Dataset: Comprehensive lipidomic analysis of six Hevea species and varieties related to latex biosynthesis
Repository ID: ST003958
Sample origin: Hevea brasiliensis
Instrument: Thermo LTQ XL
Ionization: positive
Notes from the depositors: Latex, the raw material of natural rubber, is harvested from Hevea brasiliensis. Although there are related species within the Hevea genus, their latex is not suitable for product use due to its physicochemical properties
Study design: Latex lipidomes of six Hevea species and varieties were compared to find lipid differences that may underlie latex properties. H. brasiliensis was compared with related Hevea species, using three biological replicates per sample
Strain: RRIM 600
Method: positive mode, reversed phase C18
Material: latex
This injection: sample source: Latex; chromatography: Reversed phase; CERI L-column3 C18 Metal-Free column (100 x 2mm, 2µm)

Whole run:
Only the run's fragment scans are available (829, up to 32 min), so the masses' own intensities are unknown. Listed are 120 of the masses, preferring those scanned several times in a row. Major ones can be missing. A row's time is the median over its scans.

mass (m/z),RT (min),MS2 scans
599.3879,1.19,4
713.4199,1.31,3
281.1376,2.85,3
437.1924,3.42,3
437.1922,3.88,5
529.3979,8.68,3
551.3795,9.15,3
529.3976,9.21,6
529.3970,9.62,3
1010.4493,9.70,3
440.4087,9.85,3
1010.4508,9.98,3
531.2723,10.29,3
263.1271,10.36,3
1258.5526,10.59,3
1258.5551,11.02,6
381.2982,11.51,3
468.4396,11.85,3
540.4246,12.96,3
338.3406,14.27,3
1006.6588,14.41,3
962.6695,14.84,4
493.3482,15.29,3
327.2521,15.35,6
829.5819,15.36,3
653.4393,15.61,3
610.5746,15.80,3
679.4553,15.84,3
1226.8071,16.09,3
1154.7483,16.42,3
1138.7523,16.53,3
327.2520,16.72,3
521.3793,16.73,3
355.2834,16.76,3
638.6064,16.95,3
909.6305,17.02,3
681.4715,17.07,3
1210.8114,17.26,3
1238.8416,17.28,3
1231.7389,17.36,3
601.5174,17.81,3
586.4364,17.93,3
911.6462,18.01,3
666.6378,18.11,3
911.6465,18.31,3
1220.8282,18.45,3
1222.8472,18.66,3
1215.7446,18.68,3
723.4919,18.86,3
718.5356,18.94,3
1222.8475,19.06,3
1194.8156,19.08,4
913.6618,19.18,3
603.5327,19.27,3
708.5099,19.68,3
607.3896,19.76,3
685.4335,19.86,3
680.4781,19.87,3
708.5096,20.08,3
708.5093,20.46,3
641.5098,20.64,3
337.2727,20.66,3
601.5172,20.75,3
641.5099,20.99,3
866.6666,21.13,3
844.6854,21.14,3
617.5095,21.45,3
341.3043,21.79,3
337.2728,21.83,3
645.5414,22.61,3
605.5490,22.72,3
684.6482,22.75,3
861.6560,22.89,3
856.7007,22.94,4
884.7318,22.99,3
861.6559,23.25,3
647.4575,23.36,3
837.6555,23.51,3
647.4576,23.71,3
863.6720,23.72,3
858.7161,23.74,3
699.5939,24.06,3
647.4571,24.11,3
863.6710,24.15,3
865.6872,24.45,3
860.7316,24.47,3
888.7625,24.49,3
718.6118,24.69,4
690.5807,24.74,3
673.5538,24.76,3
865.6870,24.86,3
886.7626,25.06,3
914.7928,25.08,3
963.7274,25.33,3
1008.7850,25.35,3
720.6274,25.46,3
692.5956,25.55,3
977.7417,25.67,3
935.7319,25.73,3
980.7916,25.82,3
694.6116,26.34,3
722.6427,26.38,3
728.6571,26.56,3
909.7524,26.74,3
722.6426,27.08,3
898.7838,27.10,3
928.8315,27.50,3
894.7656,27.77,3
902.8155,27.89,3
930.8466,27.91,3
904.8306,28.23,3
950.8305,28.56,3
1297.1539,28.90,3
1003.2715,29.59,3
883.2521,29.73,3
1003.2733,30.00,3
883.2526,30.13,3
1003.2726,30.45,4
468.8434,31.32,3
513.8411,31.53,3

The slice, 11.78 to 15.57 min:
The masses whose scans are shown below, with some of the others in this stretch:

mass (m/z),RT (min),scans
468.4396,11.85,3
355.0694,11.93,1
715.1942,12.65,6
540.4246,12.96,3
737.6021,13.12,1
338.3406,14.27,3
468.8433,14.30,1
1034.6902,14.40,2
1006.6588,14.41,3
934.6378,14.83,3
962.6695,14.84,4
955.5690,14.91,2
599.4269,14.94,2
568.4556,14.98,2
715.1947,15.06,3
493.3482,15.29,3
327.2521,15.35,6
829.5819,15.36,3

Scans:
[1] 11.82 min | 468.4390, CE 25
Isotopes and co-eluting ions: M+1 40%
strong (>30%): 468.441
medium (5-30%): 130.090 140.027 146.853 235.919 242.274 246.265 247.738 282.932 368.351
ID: Composition C29H58NO3+; not identified further. A better scan would help confirm this.

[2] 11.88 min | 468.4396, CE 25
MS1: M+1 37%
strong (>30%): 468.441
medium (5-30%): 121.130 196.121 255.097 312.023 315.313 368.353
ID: Composition C29H58NO3+; not identified further. A better scan would help confirm this.

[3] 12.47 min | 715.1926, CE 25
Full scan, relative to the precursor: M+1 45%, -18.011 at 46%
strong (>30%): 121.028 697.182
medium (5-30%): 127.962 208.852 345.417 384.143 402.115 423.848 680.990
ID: Ranked ion formulas (unconfirmed): C28H40KN2O17+ 0.24.

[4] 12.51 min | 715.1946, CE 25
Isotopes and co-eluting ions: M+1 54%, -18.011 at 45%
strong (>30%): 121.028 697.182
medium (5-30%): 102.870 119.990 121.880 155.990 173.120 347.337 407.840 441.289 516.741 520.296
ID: Ranked ion formulas (unconfirmed): C31H37F2N2O13S+ 1.00. The first would be C31H36F2N2O13S as [M+H]+. Precursor loses H2O to 697.182.

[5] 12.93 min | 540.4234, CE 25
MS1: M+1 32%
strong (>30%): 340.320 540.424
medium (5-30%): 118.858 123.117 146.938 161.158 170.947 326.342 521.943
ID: Tentative composition C31H58NO6+. A better scan would help confirm this.
Peaks:
- 123.117: C9H15+
- 340.320: C21H42NO2+
- 540.424: C31H58NO6+ precursor

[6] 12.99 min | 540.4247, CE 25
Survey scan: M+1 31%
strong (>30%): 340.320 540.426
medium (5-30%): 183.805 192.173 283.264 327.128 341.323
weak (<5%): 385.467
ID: Tentative composition C31H58NO6+. A better scan would help confirm this.
Candidates for C31H57NO6 [M+H]+, with the chance of each:
- CCCCCCCCCCCCCCC=CCCC(C(=O)OC)N(C(=O)OC(C)(C)C)C(=O)OC(C)(C)C, p=0.12
- other, p=0.88
Peaks:
- 192.173: C13H22N+
- 340.320: C21H42NO2+
- 540.426: C31H58NO6+ precursor

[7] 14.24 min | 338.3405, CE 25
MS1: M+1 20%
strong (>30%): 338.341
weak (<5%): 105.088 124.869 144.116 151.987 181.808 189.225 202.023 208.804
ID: Tentative composition C22H44NO+. A better scan would help confirm this.

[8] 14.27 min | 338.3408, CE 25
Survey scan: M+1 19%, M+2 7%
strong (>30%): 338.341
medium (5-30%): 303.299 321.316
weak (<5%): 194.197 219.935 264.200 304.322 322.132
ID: Composition C22H44NO+; not identified further. A better scan would help confirm this.

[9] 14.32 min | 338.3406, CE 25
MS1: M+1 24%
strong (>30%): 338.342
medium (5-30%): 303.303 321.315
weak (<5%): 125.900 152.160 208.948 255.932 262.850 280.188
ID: Composition C22H44NO+; not identified further.

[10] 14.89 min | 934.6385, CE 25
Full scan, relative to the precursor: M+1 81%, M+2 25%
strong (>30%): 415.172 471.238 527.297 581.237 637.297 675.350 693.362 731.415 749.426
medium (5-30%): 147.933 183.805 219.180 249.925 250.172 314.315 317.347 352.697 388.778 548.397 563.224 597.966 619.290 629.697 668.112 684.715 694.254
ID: Tentative composition C56H88NO10+. A better scan would help confirm this.

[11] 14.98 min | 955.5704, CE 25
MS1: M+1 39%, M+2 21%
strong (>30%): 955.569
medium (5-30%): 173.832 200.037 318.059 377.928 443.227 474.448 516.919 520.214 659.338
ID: Tentative composition C56H84KO10+. This ion alone may not settle the call.

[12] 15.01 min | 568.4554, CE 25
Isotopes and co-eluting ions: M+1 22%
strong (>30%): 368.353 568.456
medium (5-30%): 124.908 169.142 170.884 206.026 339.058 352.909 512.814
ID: Tentative composition C33H62NO6+. A better scan would help confirm this.

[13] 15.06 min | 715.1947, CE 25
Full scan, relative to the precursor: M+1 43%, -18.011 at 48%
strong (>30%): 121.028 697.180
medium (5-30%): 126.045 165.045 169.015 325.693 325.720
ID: Not annotated.

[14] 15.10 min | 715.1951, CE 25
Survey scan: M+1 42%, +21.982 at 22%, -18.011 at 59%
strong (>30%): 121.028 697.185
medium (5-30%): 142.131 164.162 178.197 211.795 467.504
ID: Ranked ion formulas (unconfirmed): C33H35N2O16+ 0.13.

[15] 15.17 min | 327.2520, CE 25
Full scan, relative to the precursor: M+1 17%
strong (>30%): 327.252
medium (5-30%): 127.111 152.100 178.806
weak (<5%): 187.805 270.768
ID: Tentative composition C19H35O4+. A better scan would help confirm this.

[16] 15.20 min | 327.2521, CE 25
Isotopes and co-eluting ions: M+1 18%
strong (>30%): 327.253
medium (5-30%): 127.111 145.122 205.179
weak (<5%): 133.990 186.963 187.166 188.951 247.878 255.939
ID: Tentative composition C19H35O4+. A better scan would help confirm this.
Peaks:
- 127.111: C8H15O+
- 145.122: C8H17O2+
- 205.179: C11H25O3+
- 327.253: C19H35O4+ precursor

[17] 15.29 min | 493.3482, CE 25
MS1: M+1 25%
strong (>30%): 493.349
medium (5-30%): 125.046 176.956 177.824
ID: Tentative composition C27H50NaO6+. A better scan would help confirm this.

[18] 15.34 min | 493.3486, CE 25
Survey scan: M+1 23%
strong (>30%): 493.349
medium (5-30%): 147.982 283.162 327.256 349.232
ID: Tentative composition C27H50NaO6+.

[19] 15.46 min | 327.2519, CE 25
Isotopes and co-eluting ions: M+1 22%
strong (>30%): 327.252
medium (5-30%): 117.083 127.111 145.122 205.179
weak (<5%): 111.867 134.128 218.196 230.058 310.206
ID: Tentative composition C19H35O4+. A better scan would help confirm this.

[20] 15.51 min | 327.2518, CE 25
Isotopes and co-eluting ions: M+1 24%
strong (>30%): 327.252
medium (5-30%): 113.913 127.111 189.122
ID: Tentative composition C19H35O4+. A better scan would help confirm this.

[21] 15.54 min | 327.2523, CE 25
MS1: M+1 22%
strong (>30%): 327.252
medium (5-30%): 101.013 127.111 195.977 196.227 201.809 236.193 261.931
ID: Tentative composition C19H35O4+.

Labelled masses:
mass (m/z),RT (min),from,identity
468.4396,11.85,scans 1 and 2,probably C29H58NO3+
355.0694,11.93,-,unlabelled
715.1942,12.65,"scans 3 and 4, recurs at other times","unlabelled (perhaps background, or a peak's tail)"
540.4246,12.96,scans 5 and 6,tentatively C31H58NO6+
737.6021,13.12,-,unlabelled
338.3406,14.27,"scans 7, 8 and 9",tentatively C22H44NO+
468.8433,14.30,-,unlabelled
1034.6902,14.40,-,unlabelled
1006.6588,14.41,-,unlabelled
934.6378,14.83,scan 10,tentatively C56H88NO10+
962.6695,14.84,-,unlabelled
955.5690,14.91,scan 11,tentatively C56H84KO10+
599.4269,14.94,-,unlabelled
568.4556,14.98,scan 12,tentatively C33H62NO6+
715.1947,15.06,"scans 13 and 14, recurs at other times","unlabelled (perhaps background, or a peak's tail)"
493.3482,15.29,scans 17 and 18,tentatively C27H50NaO6+
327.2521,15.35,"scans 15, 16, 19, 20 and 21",tentatively C19H35O4+
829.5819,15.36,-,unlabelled